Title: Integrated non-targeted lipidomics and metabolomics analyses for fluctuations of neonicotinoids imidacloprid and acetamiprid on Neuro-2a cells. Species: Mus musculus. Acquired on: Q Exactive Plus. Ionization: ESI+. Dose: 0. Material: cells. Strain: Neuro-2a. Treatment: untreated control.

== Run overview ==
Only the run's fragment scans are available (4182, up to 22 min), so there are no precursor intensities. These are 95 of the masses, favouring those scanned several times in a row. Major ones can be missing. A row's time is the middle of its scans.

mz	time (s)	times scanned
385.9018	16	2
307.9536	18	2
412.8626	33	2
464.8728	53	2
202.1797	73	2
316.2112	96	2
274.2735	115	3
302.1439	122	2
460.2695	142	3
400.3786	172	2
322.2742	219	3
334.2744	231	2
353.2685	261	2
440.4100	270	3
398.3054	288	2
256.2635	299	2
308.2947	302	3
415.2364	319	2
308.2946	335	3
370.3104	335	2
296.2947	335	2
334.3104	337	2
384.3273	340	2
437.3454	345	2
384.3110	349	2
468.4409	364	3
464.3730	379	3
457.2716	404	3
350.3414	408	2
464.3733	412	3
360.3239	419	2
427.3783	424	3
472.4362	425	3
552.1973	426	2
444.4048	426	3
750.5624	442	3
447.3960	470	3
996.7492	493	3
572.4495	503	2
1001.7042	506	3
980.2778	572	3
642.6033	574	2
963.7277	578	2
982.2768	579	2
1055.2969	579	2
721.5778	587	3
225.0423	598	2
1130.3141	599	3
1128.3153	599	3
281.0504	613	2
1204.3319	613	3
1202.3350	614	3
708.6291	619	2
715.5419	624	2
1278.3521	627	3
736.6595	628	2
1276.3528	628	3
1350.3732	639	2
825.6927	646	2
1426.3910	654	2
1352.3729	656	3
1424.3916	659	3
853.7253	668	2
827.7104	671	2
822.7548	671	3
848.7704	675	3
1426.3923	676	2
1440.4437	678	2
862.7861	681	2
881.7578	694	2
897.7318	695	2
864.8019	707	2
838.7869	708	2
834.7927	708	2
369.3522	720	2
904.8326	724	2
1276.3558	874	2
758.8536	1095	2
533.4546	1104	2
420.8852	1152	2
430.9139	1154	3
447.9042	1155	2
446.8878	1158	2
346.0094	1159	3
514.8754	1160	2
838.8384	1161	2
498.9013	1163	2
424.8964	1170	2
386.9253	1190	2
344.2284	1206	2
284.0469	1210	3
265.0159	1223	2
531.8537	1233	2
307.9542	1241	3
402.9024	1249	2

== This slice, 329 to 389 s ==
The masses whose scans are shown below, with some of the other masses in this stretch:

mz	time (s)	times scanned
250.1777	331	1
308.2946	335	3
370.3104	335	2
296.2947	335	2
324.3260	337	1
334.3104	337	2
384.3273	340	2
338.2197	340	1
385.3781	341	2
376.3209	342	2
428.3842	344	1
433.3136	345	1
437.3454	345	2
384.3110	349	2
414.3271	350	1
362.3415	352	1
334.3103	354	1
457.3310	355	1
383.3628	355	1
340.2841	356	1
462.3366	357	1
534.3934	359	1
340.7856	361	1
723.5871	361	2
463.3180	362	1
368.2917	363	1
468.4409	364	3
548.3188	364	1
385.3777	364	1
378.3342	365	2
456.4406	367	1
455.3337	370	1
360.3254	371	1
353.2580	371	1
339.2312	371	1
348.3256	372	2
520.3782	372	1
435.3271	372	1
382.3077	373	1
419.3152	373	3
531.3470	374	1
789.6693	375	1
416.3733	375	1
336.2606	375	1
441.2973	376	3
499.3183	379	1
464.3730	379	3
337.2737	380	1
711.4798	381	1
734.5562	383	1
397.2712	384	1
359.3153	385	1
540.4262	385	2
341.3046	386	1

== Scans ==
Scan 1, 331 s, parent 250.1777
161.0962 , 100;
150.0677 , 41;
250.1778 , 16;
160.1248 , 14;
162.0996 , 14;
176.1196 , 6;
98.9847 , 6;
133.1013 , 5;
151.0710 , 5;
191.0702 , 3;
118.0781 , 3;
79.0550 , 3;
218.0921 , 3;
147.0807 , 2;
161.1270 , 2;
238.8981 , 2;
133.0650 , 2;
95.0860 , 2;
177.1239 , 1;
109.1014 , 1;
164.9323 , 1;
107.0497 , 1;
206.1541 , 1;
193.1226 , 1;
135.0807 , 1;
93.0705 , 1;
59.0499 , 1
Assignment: Ion formula C13H25NNaO2+; adduct and structure open. Another ion of the same compound would help confirm this. Some main peaks are unassigned, so the spectrum may be mixed.

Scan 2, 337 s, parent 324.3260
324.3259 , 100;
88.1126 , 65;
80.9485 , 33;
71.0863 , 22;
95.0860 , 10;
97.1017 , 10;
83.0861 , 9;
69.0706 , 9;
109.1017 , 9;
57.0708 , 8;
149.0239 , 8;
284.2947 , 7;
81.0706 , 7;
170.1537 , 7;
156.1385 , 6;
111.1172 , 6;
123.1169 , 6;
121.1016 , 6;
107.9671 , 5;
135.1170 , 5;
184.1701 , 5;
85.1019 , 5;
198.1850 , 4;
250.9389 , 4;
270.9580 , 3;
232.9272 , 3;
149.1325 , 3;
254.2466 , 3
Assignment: Fragments: 97.1017 C7H13+, 95.0860 C7H11+, 88.1126 C5H14N+, 83.0861 C6H11+, 71.0863 C5H11+, 69.0706 C5H9+. Ion C21H42NO+, likely [M+H]+ of C21H41NO; structure open. Estimated probability 0.76.
Candidates for C21H41NO [M+H]+, with the chance of each: 0.12 amylamine-C16:1, CCCCCCC=CCCCCCCCC(=O)NCCCCC; 0.88 none of these

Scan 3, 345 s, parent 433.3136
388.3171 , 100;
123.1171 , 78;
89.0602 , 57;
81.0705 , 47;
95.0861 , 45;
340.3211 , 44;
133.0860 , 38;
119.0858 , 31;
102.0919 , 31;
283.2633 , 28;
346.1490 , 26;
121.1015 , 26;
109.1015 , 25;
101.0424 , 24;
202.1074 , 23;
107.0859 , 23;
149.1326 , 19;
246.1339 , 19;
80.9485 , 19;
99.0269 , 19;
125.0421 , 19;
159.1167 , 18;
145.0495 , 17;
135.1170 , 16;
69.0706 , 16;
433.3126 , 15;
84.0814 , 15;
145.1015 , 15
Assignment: Fragments with one fitting formula: 119.0858 C9H11+, 102.0919 C5H12NO+, 95.0861 C7H11+, 89.0602 C4H9O2+, 81.0705 C6H9+. Formula: undetermined. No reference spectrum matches.

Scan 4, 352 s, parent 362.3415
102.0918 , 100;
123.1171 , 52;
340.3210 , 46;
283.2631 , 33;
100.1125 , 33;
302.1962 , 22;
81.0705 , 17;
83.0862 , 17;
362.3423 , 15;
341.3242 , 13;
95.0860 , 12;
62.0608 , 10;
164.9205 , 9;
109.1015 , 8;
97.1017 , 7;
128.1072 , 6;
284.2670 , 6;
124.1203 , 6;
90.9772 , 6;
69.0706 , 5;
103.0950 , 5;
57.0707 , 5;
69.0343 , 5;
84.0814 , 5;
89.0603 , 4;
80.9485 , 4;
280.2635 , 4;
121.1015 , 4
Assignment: Assigned ions: 102.0918 C5H12NO+, 100.1125 C6H14N+, 81.0705 C6H9+. Tentative composition C24H44NO+. Estimated probability 0.71.

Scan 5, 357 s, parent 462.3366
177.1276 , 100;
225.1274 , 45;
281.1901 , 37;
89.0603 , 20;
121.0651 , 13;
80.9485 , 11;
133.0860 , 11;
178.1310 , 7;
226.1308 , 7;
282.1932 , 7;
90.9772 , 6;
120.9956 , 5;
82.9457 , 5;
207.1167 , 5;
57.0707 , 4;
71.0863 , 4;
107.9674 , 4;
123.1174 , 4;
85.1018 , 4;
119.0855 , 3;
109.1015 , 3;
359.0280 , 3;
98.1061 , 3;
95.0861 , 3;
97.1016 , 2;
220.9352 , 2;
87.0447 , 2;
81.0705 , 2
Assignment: Fragments with one fitting formula: 121.0651 C8H9O+, 89.0603 C4H9O2+. Formula: undetermined. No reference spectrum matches.

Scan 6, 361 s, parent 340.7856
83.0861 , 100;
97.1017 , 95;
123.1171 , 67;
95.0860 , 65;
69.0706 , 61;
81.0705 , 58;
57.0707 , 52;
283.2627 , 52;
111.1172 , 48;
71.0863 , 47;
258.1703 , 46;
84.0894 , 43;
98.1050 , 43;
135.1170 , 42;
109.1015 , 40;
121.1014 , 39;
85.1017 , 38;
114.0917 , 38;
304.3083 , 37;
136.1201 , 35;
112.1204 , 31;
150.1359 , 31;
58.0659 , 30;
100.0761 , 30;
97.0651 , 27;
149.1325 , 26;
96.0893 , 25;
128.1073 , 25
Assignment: Fragments with one fitting formula: 97.1017 C7H13+, 95.0860 C7H11+, 83.0861 C6H11+, 81.0705 C6H9+, 69.0706 C5H9+. Formula: undetermined. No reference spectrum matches.

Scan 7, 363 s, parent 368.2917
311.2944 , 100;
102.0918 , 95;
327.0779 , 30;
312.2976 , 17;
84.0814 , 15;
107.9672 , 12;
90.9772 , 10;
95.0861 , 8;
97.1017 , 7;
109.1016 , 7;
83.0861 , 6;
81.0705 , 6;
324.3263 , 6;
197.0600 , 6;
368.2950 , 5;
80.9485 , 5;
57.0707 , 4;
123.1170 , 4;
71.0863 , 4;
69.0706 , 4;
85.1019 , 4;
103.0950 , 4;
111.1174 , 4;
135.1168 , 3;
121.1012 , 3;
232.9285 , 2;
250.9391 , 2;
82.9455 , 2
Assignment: Fragments with one fitting formula: 109.1016 C8H13+, 102.0918 C5H12NO+, 97.1017 C7H13+, 95.0861 C7H11+, 84.0814 C5H10N+. Formula: undetermined. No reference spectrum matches.

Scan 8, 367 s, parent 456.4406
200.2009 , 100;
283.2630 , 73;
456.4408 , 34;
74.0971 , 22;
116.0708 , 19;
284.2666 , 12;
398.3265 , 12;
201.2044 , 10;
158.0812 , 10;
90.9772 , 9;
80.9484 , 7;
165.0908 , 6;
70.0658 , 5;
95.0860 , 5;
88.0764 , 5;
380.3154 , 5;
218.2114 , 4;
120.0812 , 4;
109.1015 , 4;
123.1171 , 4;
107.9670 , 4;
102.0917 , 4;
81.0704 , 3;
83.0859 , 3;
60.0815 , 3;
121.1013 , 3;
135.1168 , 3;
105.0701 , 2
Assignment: Fragment formulas: 283.2630 C18H35O2+, 218.2114 C12H28NO2+, 200.2009 C12H26NO+, 109.1015 C8H13+, 95.0860 C7H11+. Tentative composition C28H58NO3+. Estimated probability 0.89.

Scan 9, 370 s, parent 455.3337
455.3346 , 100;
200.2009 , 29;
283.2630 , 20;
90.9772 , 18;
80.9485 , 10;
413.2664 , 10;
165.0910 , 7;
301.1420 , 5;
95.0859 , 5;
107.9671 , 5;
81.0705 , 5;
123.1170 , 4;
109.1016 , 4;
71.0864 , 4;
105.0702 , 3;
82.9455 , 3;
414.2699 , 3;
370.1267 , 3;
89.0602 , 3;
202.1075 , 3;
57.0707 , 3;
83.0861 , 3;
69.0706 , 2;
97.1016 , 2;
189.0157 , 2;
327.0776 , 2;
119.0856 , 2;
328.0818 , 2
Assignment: Fragments with one fitting formula: 109.1016 C8H13+, 105.0702 C8H9+, 95.0859 C7H11+, 81.0705 C6H9+, 71.0864 C5H11+. Formula: undetermined. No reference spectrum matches.

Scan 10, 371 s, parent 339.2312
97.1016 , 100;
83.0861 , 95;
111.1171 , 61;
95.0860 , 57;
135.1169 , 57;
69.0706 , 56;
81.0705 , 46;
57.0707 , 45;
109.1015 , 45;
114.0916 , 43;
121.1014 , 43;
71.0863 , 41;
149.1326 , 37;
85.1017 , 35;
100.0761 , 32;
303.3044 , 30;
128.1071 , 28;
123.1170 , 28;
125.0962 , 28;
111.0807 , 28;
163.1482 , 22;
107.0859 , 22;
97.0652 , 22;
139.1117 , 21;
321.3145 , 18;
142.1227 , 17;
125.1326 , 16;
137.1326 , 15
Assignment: Fragments with one fitting formula: 135.1169 C10H15+, 111.1171 C8H15+, 97.1016 C7H13+, 95.0860 C7H11+, 83.0861 C6H11+. Formula: undetermined. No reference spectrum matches.

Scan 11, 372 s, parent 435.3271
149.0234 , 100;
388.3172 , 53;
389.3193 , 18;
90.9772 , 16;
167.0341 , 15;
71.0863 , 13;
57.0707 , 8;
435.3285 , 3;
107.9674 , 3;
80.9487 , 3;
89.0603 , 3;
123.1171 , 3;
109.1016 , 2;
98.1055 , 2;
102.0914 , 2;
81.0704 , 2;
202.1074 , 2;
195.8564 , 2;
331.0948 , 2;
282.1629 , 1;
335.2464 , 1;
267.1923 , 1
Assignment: Fragments with one fitting formula: 71.0863 C5H11+, 57.0707 C4H9+. Formula: undetermined. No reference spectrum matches.

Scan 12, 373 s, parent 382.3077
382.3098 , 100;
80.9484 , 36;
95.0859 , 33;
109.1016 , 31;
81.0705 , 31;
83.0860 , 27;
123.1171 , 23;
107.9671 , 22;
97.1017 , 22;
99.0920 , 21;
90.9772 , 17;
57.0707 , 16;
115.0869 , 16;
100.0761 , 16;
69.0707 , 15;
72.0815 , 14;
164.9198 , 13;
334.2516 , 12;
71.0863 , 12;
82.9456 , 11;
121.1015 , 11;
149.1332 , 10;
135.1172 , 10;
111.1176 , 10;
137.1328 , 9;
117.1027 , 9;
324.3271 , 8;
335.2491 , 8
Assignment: Ion C24H41NNaO+, likely [M+Na]+ of C24H41NO; structure open. Another ion of the same compound would help confirm this. Estimated probability 0.90.

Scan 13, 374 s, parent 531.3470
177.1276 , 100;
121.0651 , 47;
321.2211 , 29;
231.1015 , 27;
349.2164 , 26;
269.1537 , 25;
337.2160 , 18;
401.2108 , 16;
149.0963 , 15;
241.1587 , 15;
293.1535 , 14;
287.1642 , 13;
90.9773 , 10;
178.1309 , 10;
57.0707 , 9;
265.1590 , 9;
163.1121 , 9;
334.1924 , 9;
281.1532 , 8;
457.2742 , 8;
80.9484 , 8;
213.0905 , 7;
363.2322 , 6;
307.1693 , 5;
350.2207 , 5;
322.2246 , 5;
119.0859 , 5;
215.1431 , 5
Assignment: Fragments with one fitting formula: 163.1121 C11H15O+, 121.0651 C8H9O+, 57.0707 C4H9+. Formula candidates: C35H47O4+, score 0.78. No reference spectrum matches.

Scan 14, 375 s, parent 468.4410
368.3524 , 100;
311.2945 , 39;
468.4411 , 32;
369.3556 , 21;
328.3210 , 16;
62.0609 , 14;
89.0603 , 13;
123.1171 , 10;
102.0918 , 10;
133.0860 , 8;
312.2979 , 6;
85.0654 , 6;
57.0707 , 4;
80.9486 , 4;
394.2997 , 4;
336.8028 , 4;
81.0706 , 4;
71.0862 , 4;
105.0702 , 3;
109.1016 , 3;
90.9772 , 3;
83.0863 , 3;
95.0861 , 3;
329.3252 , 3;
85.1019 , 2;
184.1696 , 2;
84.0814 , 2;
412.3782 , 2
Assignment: Fragment formulas: 368.3524 C23H46NO2+, 328.3210 C20H42NO2+, 311.2945 C20H39O2+. Tentatively CCCCCCCCCCCCCCCCCC(=O)OCCN1C(C)(C)CC(O)CC1(C)C or a related isomer (C29H57NO3, [M+H]+). Estimated probability 0.70.

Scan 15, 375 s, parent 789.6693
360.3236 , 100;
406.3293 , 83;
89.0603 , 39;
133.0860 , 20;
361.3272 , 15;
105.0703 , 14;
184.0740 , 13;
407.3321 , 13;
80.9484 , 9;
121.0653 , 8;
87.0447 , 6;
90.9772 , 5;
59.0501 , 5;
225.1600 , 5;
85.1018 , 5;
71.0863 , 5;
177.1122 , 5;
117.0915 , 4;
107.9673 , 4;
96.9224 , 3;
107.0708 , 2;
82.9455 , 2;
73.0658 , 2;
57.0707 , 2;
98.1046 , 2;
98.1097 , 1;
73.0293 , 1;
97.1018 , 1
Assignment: Fragments with one fitting formula: 121.0653 C8H9O+, 105.0703 C8H9+, 89.0603 C4H9O2+, 87.0447 C4H7O2+, 59.0501 C3H7O+. Formula: undetermined. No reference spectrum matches.

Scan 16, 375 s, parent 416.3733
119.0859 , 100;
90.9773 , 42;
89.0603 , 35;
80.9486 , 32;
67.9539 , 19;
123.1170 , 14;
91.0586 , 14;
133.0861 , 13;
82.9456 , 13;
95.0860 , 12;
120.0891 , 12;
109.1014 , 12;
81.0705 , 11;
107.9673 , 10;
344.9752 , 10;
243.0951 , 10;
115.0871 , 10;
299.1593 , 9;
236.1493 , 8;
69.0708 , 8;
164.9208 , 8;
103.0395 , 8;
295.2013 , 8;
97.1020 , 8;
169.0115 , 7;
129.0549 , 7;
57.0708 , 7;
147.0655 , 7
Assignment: Tentative composition C24H50NO4+. Estimated probability 0.71.

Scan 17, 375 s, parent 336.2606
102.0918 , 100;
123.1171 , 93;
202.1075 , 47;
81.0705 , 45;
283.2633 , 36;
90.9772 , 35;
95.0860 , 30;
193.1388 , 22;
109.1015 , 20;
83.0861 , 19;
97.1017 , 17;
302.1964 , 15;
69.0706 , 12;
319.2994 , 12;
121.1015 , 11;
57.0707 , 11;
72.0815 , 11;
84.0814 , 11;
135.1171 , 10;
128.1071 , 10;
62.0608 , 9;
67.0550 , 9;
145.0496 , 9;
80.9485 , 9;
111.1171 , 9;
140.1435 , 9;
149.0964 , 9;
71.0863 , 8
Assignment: Fragments with one fitting formula: 109.1015 C8H13+, 102.0918 C5H12NO+, 95.0860 C7H11+, 83.0861 C6H11+, 81.0705 C6H9+. Formula: undetermined. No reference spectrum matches.

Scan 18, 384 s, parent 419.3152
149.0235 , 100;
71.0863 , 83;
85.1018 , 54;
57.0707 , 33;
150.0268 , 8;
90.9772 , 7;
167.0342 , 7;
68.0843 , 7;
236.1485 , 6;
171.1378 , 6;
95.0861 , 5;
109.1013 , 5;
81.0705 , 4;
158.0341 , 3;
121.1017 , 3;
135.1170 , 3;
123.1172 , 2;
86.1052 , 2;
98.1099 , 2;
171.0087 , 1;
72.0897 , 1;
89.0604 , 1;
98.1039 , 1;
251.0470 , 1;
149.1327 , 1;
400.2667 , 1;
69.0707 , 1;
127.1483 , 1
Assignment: Fragments with one fitting formula: 95.0861 C7H11+, 85.1018 C6H13+, 71.0863 C5H11+, 57.0707 C4H9+. Formula candidates: C26H43O4+, score 0.87. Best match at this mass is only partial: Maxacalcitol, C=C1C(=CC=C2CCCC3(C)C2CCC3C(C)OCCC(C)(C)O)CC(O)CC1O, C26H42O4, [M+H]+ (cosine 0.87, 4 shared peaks). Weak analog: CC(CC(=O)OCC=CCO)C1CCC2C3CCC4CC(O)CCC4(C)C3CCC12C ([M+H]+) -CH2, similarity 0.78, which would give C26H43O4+.

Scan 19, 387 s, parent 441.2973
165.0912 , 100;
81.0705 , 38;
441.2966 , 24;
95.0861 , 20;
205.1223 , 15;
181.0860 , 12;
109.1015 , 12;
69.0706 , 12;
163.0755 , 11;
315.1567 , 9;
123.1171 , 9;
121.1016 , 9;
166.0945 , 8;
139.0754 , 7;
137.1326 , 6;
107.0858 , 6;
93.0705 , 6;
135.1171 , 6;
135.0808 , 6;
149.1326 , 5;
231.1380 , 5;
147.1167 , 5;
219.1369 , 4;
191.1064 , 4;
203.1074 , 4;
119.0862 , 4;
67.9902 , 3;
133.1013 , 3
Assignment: Ion C26H42NaO4+, likely [M+Na]+ of C26H42O4; structure open. Estimated probability 0.77.

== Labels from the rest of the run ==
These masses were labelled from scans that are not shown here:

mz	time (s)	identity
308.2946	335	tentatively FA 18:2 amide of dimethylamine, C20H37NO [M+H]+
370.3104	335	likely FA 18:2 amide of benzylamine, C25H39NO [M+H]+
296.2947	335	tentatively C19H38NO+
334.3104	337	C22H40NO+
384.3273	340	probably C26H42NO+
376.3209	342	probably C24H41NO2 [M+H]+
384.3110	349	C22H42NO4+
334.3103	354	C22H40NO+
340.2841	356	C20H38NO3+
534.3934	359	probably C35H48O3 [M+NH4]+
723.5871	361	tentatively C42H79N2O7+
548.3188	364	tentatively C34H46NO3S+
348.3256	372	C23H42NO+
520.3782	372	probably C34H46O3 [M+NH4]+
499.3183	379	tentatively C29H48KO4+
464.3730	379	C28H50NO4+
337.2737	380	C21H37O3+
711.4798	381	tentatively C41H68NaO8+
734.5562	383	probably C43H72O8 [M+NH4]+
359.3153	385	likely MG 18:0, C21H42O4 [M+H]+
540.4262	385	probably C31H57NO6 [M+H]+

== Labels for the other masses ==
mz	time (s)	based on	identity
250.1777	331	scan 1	probably C13H25NNaO2+ (the spectrum may be mixed)
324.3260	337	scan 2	probably C21H41NO [M+H]+
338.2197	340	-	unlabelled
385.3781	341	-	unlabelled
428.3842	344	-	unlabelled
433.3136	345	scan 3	unlabelled
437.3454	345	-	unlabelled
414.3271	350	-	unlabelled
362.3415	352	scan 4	tentatively C24H44NO+
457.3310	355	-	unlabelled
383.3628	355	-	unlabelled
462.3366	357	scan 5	unlabelled
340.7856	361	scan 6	unlabelled
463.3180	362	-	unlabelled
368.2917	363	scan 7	unlabelled
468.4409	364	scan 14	tentatively CCCCCCCCCCCCCCCCCC(=O)OCCN1C(C)(C)CC(O)CC1(C)C or an isomer, C29H57NO3 [M+H]+, usually a lab contaminant
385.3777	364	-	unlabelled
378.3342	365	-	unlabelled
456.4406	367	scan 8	tentatively C28H58NO3+
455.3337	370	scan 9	unlabelled
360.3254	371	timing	probably [M+H]+ of the molecule that gives 382.3077 (C24H41NO)
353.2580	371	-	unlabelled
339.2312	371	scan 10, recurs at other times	unlabelled (perhaps background, or a peak's tail)
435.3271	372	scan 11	unlabelled
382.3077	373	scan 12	probably C24H41NO [M+Na]+
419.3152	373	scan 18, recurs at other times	unlabelled (perhaps background, or a peak's tail)
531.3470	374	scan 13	unlabelled
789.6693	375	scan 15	unlabelled
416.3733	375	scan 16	tentatively C24H50NO4+
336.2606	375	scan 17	unlabelled
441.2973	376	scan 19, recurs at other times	probably C26H42O4 [M+Na]+ (perhaps background, or a peak's tail)
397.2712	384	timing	probably [M+K]+ of the molecule that gives 359.3153 (likely MG 18:0)
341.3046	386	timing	probably [M+H-H2O]+ of the molecule that gives 359.3153 (likely MG 18:0)

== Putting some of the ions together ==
- At 373 s, 2 masses probably come from one molecule, C24H41NO: 382.3077 [M+Na]+ and 360.3254 [M+H]+.
- At 385 s, 3 masses probably come from one molecule, likely MG 18:0 (C21H42O4): 359.3153 [M+H]+, 397.2712 [M+K]+ and 341.3046 [M+H-H2O]+.